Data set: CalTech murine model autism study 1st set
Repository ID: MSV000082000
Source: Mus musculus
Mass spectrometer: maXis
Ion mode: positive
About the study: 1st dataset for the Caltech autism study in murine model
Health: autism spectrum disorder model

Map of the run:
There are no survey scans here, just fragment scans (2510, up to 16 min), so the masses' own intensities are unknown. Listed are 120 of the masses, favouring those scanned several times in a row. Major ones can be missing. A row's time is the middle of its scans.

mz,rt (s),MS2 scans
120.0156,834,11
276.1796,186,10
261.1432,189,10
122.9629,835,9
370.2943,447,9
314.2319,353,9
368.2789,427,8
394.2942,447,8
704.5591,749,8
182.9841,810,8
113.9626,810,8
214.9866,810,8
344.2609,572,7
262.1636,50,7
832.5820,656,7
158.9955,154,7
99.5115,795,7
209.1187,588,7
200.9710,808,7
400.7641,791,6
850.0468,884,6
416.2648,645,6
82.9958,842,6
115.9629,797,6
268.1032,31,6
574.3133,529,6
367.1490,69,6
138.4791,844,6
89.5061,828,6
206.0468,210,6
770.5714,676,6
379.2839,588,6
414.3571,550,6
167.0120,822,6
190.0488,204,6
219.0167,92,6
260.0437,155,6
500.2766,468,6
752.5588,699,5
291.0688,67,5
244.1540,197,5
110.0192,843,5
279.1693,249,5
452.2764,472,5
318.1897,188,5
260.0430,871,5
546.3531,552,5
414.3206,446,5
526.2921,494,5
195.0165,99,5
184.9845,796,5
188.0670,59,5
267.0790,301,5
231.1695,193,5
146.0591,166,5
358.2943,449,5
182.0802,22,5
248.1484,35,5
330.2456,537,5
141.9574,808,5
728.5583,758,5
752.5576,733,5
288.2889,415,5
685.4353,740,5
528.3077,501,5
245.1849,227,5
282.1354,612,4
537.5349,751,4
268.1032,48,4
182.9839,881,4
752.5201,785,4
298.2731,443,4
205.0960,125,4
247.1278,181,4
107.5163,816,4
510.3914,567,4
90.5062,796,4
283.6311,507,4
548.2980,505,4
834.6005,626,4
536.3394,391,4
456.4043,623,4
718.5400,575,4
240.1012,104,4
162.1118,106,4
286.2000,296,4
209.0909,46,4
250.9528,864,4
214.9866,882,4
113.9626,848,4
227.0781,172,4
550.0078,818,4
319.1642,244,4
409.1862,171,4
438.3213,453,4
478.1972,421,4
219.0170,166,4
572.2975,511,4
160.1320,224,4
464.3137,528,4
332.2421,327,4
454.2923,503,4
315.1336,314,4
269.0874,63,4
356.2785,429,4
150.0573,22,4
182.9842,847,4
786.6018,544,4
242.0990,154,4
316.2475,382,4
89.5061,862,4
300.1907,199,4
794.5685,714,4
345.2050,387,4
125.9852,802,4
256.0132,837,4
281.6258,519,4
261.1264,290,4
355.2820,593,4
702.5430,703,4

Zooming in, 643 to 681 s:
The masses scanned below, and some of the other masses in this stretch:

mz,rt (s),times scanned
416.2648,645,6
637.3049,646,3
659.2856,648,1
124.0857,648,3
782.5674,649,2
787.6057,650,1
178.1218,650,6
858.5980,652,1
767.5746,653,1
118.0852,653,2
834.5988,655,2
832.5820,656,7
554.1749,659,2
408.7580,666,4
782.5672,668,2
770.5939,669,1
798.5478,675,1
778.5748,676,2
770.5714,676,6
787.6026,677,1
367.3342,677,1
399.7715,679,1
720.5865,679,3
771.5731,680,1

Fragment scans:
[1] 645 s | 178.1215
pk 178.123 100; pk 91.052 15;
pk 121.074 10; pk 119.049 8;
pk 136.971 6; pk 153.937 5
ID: Composition C11H16NO+; not identified further. Confidence 0.91.
Assigned peaks: 91.052: C7H7+; 119.049: C8H7O+; 178.123: C11H16NO+ precursor

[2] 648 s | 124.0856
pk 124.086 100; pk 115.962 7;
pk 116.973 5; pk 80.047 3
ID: Composition C6H10N3+; not identified further. A better scan would help confirm this.

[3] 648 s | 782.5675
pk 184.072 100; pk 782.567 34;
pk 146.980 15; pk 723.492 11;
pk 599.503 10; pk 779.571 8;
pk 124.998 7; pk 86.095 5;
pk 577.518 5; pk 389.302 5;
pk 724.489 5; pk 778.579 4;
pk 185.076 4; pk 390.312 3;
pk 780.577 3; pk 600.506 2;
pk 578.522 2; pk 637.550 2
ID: Composition C42H82NNaO8P+; not identified further. Confidence 0.97. Likely class: Glycerophospholipids.
Assigned peaks: 86.095: C5H12N+; 146.980: C2H5NaO4P+; 599.503: C39H67O4+; 723.492: C39H73NaO8P+; 724.489: C38H72NNaO8P+; 782.567: C42H82NNaO8P+ precursor

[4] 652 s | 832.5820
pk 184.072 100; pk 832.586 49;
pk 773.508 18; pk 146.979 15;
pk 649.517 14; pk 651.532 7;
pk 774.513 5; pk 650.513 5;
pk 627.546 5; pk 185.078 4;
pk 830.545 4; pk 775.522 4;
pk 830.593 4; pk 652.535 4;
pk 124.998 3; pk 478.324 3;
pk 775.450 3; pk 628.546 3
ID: Tentative composition C46H84NNaO8P+. Confidence 0.61. Likely class: Glycerophospholipids.
Assigned peaks: 773.508: C43H75NaO8P+; 775.522: C43H77NaO8P+; 832.586: C46H84NNaO8P+ precursor

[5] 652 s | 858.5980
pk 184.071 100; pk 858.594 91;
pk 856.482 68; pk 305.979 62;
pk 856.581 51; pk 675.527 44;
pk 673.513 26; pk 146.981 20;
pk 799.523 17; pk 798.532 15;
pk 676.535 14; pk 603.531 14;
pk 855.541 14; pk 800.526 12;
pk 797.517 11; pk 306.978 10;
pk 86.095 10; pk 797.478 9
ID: Tentatively the lipid PC 42:8 (C50H84NO8P, [M+H]+). Confidence 0.59.
Assigned peaks: 86.095: C5H12N+; 184.071: C5H15NO4P+; 603.531: C39H71O4+; 676.535: C41H75NO4P+; 799.523: C47H76O8P+; 858.594: C50H85NO8P+ precursor

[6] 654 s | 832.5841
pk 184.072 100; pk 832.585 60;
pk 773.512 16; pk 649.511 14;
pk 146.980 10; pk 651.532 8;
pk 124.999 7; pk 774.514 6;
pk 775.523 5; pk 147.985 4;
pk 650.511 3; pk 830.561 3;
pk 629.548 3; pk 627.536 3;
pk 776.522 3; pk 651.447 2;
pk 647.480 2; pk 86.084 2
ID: Tentative composition C46H84NNaO8P+. Confidence 0.61. Likely class: Glycerophospholipids.
Assigned peaks: 146.980: C2H5NaO4P+; 775.523: C43H77NaO8P+; 832.585: C46H84NNaO8P+ precursor

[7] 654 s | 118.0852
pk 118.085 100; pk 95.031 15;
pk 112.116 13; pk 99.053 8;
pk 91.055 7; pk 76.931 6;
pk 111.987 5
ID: Tentative composition C5H12NO2+. A better scan would help confirm this.

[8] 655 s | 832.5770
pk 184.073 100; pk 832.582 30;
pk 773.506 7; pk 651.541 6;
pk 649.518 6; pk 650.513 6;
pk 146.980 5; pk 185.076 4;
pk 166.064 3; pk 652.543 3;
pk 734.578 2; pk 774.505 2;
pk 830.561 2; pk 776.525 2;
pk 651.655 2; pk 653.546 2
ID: Tentative composition C48H83NO8P+. Confidence 0.58.
Assigned peaks: 184.073: C5H15NO4P+; 773.506: C45H74O8P+; 832.582: C48H83NO8P+ precursor

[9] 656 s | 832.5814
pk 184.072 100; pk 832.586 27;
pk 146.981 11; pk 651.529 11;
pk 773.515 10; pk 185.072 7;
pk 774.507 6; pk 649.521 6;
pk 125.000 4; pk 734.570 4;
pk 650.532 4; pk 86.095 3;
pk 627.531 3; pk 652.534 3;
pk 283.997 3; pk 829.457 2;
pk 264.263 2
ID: Tentative composition C46H84NNaO8P+. Confidence 0.61. Likely class: Glycerophospholipids.
Assigned peaks: 146.981: C2H5NaO4P+; 832.586: C46H84NNaO8P+ precursor

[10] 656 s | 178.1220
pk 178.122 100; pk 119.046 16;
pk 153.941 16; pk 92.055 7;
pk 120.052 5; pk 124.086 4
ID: Tentative composition C11H16NO+.

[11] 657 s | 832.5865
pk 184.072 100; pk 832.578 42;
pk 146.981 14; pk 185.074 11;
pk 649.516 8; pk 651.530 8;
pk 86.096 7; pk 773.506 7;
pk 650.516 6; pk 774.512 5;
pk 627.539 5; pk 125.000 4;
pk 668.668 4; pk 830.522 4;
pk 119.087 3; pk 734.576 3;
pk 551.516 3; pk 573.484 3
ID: Ion C48H83NO8P+, likely [M+H]+ of C48H82NO8P; structure open. Confidence 0.93. Likely class: Glycerophospholipids.
Assigned peaks: 86.096: C5H12N+; 125.000: C2H6O4P+; 184.072: C5H15NO4P+; 773.506: C45H74O8P+; 832.578: C48H83NO8P+ precursor

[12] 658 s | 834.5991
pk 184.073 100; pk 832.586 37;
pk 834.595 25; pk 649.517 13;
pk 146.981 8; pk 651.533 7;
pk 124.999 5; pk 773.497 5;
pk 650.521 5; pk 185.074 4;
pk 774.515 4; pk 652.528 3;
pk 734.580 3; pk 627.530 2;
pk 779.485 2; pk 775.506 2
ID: [M+H]+ of PC 40:6, C48H84NO8P. Confidence 0.91.
Assigned peaks: 124.999: C2H6O4P+; 184.073: C5H15NO4P+; 834.595: C48H85NO8P+ precursor

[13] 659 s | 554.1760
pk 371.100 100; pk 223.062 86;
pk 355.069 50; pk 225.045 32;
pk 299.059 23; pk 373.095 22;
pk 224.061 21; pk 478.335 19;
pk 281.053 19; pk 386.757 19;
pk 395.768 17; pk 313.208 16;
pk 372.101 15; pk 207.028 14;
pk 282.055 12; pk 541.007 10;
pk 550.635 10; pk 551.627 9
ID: No formula scored well. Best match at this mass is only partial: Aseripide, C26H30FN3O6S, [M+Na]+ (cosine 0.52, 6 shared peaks).

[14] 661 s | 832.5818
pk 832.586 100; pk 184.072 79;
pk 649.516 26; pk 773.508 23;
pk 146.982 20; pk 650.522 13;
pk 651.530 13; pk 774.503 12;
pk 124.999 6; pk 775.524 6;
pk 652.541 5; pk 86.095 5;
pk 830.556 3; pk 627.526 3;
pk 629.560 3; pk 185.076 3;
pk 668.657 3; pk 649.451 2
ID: Precursor loses C3H9N to 773.508. Small ions: 86.095 C5H12N+. No formula scored well. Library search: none.

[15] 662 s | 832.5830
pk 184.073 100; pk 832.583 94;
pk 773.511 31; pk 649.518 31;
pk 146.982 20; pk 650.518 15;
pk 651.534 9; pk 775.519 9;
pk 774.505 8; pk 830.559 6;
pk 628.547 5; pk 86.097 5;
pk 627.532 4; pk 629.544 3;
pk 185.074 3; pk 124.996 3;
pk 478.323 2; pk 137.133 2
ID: Tentative composition C46H84NNaO8P+. Confidence 0.61. Likely class: Glycerophospholipids.
Assigned peaks: 86.097: C5H12N+; 146.982: C4H4O4P+; 649.518: C43H69O4+; 774.505: C42H74NNaO8P+; 832.583: C46H84NNaO8P+ precursor

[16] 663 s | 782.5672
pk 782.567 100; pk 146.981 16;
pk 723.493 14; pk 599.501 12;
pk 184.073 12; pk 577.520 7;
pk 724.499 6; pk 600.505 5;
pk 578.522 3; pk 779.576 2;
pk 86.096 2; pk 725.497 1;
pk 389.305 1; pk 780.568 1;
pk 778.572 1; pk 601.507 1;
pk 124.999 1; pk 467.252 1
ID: [M+Na]+ of PC 34:1, C42H82NO8P. Confidence 0.93.
Assigned peaks: 86.096: C5H12N+; 146.981: C2H5NaO4P+; 389.305: C25H41O3+; 467.252: C23H41NaO6P+; 723.493: C39H73NaO8P+; 782.567: C42H82NNaO8P+ precursor

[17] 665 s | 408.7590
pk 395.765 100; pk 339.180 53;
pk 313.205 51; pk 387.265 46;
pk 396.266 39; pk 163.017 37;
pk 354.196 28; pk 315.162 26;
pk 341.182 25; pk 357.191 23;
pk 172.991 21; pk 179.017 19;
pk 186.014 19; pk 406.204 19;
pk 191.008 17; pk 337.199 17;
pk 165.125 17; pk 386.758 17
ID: No formula scored well. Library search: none.

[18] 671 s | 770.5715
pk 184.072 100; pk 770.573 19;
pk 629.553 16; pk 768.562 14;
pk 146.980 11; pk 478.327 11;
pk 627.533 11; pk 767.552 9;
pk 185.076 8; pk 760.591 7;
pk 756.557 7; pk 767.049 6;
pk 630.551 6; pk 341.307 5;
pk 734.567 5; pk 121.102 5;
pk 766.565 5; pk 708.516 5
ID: Composition C43H81NO8P+; not identified further. Confidence 0.96. Likely class: Glycerophospholipids.
Assigned peaks: 184.072: C5H15NO4P+; 478.327: C24H49NO6P+; 627.533: C41H71O4+; 630.551: C37H77NO4P+; 770.573: C43H81NO8P+ precursor

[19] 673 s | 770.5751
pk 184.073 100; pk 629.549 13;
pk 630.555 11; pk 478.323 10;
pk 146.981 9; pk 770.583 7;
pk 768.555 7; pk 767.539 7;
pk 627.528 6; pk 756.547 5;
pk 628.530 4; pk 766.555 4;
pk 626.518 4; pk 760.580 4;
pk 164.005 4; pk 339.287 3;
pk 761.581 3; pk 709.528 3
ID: Composition C43H81NO8P+; not identified further. Confidence 1.00. Likely class: Glycerophospholipids.
Assigned peaks: 184.073: C5H15NO4P+; 478.323: C24H49NO6P+; 627.528: C41H71O4+; 628.530: C40H70NO4+; 629.549: C41H73O4+; 630.555: C37H77NO4P+; 756.547: C42H79NO8P+

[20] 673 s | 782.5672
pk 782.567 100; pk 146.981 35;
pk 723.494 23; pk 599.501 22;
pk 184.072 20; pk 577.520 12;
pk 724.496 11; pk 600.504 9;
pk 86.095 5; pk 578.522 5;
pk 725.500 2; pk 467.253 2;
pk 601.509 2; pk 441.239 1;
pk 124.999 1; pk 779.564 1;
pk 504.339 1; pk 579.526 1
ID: [M+Na]+ of PC 34:1, C42H82NO8P. Confidence 0.94.
Assigned peaks: 86.095: C5H12N+; 146.981: C2H5NaO4P+; 467.253: C23H41NaO6P+; 723.494: C39H73NaO8P+; 782.567: C42H82NNaO8P+ precursor

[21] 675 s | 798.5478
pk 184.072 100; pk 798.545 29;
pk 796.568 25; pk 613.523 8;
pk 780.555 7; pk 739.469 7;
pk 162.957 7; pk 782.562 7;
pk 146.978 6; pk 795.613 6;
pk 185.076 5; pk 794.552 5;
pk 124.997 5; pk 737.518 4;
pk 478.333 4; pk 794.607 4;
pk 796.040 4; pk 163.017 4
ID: Tentatively the lipid PI-Cer 34:0;O3 (C40H80NO12P, [M+H]+). A better scan would help confirm this. Confidence 0.67.
Assigned peaks: 184.072: C5H15NO4P+; 478.333: C24H48NO8+; 739.469: C37H72O12P+; 798.545: C40H81NO12P+ precursor

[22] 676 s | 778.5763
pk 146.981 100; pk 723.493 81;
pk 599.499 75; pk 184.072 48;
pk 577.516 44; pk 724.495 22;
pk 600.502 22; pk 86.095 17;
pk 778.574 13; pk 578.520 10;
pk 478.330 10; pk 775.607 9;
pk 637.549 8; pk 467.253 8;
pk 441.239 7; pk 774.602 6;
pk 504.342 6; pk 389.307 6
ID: Tentative composition C45H81NO7P+. A better scan would help confirm this.

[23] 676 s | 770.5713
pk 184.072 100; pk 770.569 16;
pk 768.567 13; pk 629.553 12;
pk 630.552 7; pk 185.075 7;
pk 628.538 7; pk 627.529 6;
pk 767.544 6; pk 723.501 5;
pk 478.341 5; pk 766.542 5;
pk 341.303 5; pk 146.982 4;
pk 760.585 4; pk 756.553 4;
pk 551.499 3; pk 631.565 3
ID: Composition C43H81NO8P+; not identified further. Confidence 1.00. Likely class: Glycerophospholipids.
Assigned peaks: 184.072: C5H15NO4P+; 341.303: C21H41O3+; 478.341: C28H49NO3P+; 627.529: C41H71O4+; 628.538: C37H75NO4P+; 630.552: C37H77NO4P+; 756.553: C42H79NO8P+

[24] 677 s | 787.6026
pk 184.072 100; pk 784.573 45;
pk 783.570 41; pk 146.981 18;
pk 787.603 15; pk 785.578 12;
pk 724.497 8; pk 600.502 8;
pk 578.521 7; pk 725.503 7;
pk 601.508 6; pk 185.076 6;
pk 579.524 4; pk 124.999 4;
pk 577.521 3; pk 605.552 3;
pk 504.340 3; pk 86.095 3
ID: Composition C44H85NO8P+; not identified further. What was isolated is the M+1 isotope of that ion.

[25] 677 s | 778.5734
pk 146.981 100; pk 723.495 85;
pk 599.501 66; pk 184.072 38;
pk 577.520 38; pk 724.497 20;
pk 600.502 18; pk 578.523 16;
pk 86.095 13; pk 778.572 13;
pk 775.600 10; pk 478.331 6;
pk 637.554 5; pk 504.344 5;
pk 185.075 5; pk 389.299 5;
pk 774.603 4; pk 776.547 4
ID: Tentative composition C45H81NO7P+. A better scan would help confirm this.

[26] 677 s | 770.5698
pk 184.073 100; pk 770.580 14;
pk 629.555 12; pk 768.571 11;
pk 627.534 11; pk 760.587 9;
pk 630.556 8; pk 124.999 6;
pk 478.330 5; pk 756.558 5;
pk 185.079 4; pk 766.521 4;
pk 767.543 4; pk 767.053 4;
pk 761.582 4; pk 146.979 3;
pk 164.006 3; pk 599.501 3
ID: Composition C43H81NO8P+; not identified further. Confidence 1.00. Likely class: Glycerophospholipids.
Assigned peaks: 124.999: C2H6O4P+; 184.073: C5H15NO4P+; 478.330: C24H49NO6P+; 627.534: C41H71O4+; 630.556: C37H77NO4P+

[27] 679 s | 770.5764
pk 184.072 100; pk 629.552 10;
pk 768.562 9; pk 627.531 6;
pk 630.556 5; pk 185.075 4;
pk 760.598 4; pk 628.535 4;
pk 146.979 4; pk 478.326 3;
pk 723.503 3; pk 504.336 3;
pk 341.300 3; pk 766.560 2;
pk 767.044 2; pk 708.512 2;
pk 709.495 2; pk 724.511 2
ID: Composition C43H81NO8P+; not identified further. Confidence 1.00. Likely class: Glycerophospholipids.
Assigned peaks: 184.072: C5H15NO4P+; 627.531: C41H71O4+

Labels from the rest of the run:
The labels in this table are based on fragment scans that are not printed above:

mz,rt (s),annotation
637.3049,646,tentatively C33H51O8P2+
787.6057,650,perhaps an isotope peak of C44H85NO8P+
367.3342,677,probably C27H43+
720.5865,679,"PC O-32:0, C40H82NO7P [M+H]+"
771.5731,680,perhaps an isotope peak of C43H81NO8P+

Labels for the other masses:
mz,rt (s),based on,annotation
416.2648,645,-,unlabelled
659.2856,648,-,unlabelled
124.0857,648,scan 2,probably C6H10N3+
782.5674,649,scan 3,C42H82NNaO8P+
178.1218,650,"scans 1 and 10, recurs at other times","C11H16NO+ (perhaps background, or a peak's tail)"
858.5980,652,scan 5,"tentatively PC 42:8, C50H84NO8P [M+H]+"
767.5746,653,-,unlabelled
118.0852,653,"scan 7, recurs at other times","tentatively C5H12NO2+ (perhaps background, or a peak's tail)"
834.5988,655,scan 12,"PC 40:6, C48H84NO8P [M+H]+"
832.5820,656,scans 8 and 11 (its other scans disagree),probably C48H82NO8P [M+H]+
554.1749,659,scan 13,unlabelled
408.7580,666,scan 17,unlabelled
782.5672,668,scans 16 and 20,"PC 34:1, C42H82NO8P [M+Na]+"
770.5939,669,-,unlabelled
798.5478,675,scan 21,"tentatively PI-Cer 34:0;O3, C40H80NO12P [M+H]+"
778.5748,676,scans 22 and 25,tentatively C45H81NO7P+
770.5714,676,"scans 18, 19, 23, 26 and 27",C43H81NO8P+
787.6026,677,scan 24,perhaps an isotope peak of C44H85NO8P+
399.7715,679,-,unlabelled